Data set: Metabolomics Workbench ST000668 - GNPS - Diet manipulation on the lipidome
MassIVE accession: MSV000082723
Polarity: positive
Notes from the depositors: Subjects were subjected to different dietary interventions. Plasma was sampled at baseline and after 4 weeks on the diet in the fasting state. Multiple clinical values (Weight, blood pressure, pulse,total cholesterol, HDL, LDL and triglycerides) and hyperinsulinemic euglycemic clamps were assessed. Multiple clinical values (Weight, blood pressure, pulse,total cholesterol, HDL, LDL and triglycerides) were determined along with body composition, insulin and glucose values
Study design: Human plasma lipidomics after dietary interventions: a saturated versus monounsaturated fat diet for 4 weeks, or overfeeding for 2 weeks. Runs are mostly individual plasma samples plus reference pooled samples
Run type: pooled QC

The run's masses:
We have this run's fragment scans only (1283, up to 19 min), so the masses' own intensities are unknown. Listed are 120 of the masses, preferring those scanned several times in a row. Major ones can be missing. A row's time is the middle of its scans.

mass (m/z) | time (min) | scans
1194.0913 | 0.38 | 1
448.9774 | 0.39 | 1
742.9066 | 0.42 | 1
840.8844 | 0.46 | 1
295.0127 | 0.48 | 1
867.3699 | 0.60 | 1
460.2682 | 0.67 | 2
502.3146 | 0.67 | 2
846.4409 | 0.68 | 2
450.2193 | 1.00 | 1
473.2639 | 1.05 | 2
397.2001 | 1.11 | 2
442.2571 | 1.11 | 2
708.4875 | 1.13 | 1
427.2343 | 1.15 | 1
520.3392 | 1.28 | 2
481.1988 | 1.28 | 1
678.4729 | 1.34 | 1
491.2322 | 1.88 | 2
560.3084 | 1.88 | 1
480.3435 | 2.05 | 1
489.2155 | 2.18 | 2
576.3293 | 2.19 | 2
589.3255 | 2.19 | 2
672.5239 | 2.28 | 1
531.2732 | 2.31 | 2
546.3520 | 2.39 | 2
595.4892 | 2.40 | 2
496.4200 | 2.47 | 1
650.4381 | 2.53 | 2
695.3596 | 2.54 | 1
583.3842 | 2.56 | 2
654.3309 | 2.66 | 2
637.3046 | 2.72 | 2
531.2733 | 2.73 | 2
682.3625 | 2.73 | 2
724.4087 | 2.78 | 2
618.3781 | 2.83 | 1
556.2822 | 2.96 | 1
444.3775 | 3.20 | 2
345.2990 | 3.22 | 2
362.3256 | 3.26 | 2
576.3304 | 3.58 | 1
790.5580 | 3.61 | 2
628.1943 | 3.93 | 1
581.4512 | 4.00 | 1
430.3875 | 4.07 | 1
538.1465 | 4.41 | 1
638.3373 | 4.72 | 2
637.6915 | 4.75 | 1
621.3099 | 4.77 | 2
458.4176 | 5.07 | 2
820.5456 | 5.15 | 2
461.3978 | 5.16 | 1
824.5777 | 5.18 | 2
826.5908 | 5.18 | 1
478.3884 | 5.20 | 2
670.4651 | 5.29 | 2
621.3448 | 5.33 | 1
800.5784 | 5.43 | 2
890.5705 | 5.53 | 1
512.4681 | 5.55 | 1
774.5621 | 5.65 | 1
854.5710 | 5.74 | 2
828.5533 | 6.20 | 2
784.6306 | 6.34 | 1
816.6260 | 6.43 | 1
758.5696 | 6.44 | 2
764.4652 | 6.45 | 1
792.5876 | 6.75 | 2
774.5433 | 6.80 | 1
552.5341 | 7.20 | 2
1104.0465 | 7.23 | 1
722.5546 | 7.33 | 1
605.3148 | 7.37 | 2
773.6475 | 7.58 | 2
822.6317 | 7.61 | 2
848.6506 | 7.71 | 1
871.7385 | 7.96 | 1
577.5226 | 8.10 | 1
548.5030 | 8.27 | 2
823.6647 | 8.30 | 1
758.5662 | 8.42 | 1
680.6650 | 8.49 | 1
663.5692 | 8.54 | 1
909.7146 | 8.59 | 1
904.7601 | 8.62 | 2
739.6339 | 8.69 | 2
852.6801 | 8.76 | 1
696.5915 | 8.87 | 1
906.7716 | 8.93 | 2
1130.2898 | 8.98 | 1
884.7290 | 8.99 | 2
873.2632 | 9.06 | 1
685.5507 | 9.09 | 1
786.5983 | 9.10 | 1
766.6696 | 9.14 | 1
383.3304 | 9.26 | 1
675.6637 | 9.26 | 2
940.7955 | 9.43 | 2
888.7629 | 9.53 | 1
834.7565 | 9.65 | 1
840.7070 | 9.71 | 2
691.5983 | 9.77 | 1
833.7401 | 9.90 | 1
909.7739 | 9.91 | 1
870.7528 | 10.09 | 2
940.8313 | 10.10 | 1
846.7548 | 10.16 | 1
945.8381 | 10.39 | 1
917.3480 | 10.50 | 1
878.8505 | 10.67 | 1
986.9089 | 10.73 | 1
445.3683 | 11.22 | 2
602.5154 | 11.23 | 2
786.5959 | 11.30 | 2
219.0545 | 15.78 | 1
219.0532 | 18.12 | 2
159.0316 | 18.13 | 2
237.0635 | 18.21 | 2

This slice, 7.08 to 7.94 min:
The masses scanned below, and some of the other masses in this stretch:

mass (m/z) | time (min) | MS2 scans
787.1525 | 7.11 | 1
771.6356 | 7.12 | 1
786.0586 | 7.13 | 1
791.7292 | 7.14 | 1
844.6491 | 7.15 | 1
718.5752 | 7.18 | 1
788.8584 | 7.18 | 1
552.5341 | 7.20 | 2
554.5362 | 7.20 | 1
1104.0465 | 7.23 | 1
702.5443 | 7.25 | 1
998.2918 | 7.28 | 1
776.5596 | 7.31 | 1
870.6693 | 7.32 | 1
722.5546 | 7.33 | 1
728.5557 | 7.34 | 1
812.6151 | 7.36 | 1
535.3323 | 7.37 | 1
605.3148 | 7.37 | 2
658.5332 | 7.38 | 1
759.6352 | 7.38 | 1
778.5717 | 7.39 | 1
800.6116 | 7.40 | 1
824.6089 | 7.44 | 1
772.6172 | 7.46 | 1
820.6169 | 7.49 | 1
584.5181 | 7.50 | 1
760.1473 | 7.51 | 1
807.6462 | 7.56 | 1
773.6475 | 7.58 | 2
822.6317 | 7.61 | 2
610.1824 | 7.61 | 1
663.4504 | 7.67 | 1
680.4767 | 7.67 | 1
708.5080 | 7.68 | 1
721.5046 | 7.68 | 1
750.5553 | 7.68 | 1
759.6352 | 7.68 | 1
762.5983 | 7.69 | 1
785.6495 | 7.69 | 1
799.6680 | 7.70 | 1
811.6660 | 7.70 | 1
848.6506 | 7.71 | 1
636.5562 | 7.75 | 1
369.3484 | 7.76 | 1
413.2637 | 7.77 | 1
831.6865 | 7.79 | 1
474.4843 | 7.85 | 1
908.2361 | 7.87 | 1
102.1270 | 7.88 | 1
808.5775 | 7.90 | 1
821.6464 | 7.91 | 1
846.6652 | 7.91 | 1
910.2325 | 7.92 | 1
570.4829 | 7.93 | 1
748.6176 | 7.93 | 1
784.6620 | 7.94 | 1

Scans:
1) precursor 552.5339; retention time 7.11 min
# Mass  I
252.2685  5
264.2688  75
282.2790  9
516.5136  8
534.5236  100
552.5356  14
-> Lipid: Cer 18:1;O2/17:0 (C35H69NO3, [M+H]+).
Annotated peaks: 252.2685 = C17H34N+ | 264.2688 = C18H34N+ | 282.2790 = C18H36NO+ | 516.5136 = C35H66NO+ (loss of 2 H2O) | 534.5236 = C35H68NO2+ (loss of H2O) | 552.5356 = precursor

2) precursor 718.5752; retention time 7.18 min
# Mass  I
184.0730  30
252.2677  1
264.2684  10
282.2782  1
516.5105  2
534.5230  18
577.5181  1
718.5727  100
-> Lipid: PC O-32:1 (C40H80NO7P, [M+H]+).
Annotated peaks: 184.0730 = C5H15NO4P+ | 264.2684 = C18H34N+ | 282.2782 = C18H36NO+ | 516.5105 = C35H66NO+ | 534.5230 = C35H68NO2+ | 718.5727 = precursor

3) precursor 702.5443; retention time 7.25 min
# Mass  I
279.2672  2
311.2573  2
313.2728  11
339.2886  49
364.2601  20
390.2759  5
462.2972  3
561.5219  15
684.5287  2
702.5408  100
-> Composition C39H77NO7P+; not identified further. Confidence 1.00. Likely class: Glycerophospholipids.
Annotated peaks: 279.2672 = C19H35O+ | 311.2573 = C19H35O3+ | 313.2728 = C19H37O3+ | 339.2886 = C21H39O3+ | 364.2601 = C18H39NO4P+ | 390.2759 = C20H41NO4P+ | 462.2972 = C23H45NO6P+ | 561.5219 = C37H69O3+ | 702.5408 = precursor

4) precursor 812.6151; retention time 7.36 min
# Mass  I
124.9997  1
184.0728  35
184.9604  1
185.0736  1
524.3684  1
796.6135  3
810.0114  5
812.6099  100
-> [M+H]+ of PC 38:3, C46H86NO8P (rule-based lipid annotation).
Annotated peaks: 184.0728 = C5H15NO4P+ | 812.6099 = precursor

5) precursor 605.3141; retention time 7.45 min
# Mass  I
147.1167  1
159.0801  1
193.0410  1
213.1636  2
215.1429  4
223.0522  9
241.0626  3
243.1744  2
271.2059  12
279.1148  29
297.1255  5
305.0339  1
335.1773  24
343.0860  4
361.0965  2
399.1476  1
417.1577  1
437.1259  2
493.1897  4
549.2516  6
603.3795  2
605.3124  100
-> C33H50O6P2, [M+H]+: Bis (2,4-di-tert-butylphenyl) pentaerythritol diphosphite or an isomer (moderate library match). CC(C)(C)c1ccc(OP2OCC3(CO2)COP(Oc2ccc(C(C)(C)C)cc2C(C)(C)C)OC3)c(C(C)(C)C)c1.
Annotated peaks: 159.0801 = C11H11O+ | 213.1636 = C16H21+ | 215.1429 = C15H19O+ | 223.0522 = C11H12O3P+ | 243.1744 = C17H23O+ | 271.2059 = C19H27O+ | 335.1773 = C19H28O3P+ | 605.3124 = precursor

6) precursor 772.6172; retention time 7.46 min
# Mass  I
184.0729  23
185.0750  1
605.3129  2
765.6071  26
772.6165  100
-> Level 3: PC O-36:2 | C44H86NO7P | [M+H]+.
Annotated peaks: 184.0729 = C5H15NO4P+ | 772.6165 = precursor

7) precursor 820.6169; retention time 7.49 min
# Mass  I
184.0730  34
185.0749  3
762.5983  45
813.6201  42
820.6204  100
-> Lipid: PC O-40:6 (C48H86NO7P, [M+H]+).
Annotated peaks: 184.0730 = C5H15NO4P+ | 820.6204 = precursor

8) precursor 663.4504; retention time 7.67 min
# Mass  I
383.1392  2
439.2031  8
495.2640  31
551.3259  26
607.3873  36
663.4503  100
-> [M+H]+, C42H63O4P, CC(C)(C)c1ccc(OP(=O)(Oc2ccc(C(C)(C)C)cc2C(C)(C)C)Oc2ccc(C(C)(C)C)cc2C(C)(C)C)c(C(C)(C)C)c1, Tris(2,4-di-tert-butylphenyl)phosphate [level 2]. Class: Organic acids and derivatives / Organic phosphoric acids and derivatives.
Annotated peaks: 383.1392 = C22H24O4P+ | 439.2031 = C26H32O4P+ | 495.2640 = C30H40O4P+ | 551.3259 = C34H48O4P+ | 607.3873 = C38H56O4P+ (loss of C4H8) | 663.4503 = precursor

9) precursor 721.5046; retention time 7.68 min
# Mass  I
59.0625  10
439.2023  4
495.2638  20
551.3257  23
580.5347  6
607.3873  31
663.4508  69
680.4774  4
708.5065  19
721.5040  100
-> Best ion formula, uncertain: C44H70N2O4P+. Another ion of the same compound would help confirm this. Confidence 0.87.
Annotated peaks: 439.2023 = C26H32O4P+ | 495.2638 = C30H40O4P+ | 551.3257 = C34H48O4P+ | 607.3873 = C38H56O4P+ | 663.4508 = C42H64O4P+ (loss of C2H6N2) | 680.4774 = C42H67NO4P+ (loss of C2H3N) | 721.5040 = precursor

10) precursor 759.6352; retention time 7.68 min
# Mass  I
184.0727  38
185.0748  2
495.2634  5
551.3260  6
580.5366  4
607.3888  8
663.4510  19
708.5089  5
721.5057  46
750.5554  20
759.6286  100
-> Lipid: SM 38:1;O2 (C43H87N2O6P, [M+H]+).
Annotated peaks: 184.0727 = C5H15NO4P+ | 759.6286 = precursor

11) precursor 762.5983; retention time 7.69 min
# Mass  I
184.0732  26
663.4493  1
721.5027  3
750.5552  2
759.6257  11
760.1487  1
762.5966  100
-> Fragments are those of a phosphatidylcholine. Mass fits PC 34:0, C42H84NO8P, as [M+H]+.
Annotated peaks: 184.0732 = C5H15NO4P+ | 762.5966 = precursor

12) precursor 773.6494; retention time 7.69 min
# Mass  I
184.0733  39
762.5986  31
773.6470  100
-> Probably SM 39:1;O2, C44H89N2O6P, as [M+H]+. Confidence 0.72.
Annotated peaks: 184.0733 = C5H15NO4P+ | 773.6470 = precursor

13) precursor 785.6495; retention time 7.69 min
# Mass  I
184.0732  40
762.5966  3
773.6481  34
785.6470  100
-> Level 3: SM 40:2;O2 | C45H89N2O6P | [M+H]+.
Annotated peaks: 184.0732 = C5H15NO4P+ | 785.6470 = precursor

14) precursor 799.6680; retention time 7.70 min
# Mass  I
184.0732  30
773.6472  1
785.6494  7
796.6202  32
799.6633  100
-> Fragments are those of a sphingomyelin. Mass fits SM 41:2;O2, C46H91N2O6P, as [M+H]+. Only the total of carbons and double bonds is known.
Annotated peaks: 184.0732 = C5H15NO4P+ | 785.6494 = C45H90N2O6P+ (loss of CH2) | 799.6633 = precursor

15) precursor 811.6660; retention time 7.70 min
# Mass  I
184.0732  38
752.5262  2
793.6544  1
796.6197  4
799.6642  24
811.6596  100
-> SM 42:3;O2, C47H91N2O6P, [M+H]+; sphingomyelin by its class-specific fragments.
Annotated peaks: 184.0732 = C5H15NO4P+ | 811.6596 = precursor

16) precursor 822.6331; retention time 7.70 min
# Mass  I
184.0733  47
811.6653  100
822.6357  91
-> Composition C48H89NO7P+; not identified further.

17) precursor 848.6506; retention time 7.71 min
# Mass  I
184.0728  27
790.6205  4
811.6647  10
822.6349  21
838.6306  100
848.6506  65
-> Best ion formula, uncertain: C50H91NO7P+. A better scan would help confirm this.

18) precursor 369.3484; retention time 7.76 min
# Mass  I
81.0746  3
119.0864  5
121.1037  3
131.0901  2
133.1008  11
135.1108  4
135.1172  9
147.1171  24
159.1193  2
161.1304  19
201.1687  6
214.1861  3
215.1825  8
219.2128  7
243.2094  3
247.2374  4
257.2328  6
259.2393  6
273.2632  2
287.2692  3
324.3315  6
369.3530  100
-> Best ion formula, uncertain: C27H45+. Possibly formed in the source.

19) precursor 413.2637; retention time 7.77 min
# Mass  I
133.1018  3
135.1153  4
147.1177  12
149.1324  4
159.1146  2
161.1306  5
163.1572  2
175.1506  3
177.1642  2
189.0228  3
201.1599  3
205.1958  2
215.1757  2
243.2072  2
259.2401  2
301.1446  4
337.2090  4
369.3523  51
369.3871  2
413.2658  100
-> Ion C24H38NaO4+, likely [M+Na]+ of C24H38O4; structure open.

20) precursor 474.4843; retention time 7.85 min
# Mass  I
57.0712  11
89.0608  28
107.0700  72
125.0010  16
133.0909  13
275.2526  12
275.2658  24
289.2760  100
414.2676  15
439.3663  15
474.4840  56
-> Fragments with one fitting formula: 107.0700 C4H11O3+, 89.0608 C4H9O2+. Often a marker: 89.0608 (polyethylene glycol unit); isomers are possible.

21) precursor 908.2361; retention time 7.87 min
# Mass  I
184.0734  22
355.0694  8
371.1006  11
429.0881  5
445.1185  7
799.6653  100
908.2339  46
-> Reads as siloxane background ion. A better scan would help confirm this. Confidence 0.93.

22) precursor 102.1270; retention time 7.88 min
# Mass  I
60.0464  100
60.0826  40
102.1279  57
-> Best ion formula, uncertain: C6H16N+. Much of the strong signal is not assigned to this ion.

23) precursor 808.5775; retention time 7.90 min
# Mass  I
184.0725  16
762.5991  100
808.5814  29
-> Best ion formula, uncertain: C44H84NNaO8P+. A better scan would help confirm this.

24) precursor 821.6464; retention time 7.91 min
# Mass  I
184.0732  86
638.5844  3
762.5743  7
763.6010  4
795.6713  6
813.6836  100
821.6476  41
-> Best ion formula, uncertain: C46H91N2NaO6P+.

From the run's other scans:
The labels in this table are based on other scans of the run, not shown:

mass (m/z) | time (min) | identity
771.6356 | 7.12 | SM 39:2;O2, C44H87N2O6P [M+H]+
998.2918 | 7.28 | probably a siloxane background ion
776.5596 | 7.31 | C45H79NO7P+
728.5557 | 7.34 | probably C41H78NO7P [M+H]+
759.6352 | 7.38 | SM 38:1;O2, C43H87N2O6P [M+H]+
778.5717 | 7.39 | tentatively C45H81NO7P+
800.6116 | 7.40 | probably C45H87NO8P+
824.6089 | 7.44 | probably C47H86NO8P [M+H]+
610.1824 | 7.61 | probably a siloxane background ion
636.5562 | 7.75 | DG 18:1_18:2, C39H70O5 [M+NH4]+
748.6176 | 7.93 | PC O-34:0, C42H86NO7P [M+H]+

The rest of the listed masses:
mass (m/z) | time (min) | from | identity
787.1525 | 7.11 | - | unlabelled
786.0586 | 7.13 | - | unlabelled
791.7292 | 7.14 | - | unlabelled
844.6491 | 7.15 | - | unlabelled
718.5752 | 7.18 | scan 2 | PC O-32:1, C40H80NO7P [M+H]+
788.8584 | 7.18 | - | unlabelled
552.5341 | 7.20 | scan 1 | Cer 18:1;O2/17:0, C35H69NO3 [M+H]+
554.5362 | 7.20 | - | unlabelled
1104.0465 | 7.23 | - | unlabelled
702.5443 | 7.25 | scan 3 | C39H77NO7P+
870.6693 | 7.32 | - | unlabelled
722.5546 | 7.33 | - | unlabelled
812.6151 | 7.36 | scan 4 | PC 38:3, C46H86NO8P [M+H]+
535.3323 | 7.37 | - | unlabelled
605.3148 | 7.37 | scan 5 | tentatively Bis (2,4-di-tert-butylphenyl) pentaerythritol diphosphite or an isomer, C33H50O6P2 [M+H]+, usually a lab contaminant
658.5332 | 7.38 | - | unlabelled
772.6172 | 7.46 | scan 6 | PC O-36:2, C44H86NO7P [M+H]+
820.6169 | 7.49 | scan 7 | PC O-40:6, C48H86NO7P [M+H]+
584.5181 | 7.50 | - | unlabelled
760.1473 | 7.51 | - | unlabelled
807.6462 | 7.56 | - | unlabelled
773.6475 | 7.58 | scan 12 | likely SM 39:1;O2, C44H89N2O6P [M+H]+
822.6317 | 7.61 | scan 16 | probably C48H89NO7P+
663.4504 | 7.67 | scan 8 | putatively Tris(2,4-di-tert-butylphenyl)phosphate, C42H63O4P [M+H]+, usually a lab contaminant
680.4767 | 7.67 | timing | probably [M+NH4]+ of the molecule that gives 663.4504 (putatively Tris(2,4-di-tert-butylphenyl)phosphate), usually a lab contaminant
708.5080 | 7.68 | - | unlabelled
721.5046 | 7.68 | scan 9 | tentatively C44H70N2O4P+
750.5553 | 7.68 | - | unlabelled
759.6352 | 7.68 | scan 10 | SM 38:1;O2, C43H87N2O6P [M+H]+
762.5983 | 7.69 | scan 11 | PC 34:0, C42H84NO8P [M+H]+
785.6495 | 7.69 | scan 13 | SM 40:2;O2, C45H89N2O6P [M+H]+
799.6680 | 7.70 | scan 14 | SM 41:2;O2, C46H91N2O6P [M+H]+
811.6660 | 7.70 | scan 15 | SM 42:3;O2, C47H91N2O6P [M+H]+
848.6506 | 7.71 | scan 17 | tentatively C50H91NO7P+
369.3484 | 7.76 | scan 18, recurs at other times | tentatively C27H45+ (perhaps background, or a peak's tail)
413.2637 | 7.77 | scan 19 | probably C24H38O4 [M+Na]+
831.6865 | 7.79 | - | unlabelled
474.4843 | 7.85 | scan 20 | unlabelled
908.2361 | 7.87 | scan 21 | probably a siloxane background ion
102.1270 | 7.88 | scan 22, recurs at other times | tentatively C6H16N+ (the spectrum may be mixed) (perhaps background, or a peak's tail)
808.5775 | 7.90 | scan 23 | tentatively C44H84NNaO8P+
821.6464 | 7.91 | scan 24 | tentatively C46H91N2NaO6P+
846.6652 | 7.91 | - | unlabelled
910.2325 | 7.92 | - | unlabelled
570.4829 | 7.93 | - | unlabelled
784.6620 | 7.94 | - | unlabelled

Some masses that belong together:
- At 7.67 min, 2 masses probably come from one molecule, putatively Tris(2,4-di-tert-butylphenyl)phosphate (C42H63O4P), usually a lab contaminant: 663.4504 [M+H]+ and 680.4767 [M+NH4]+.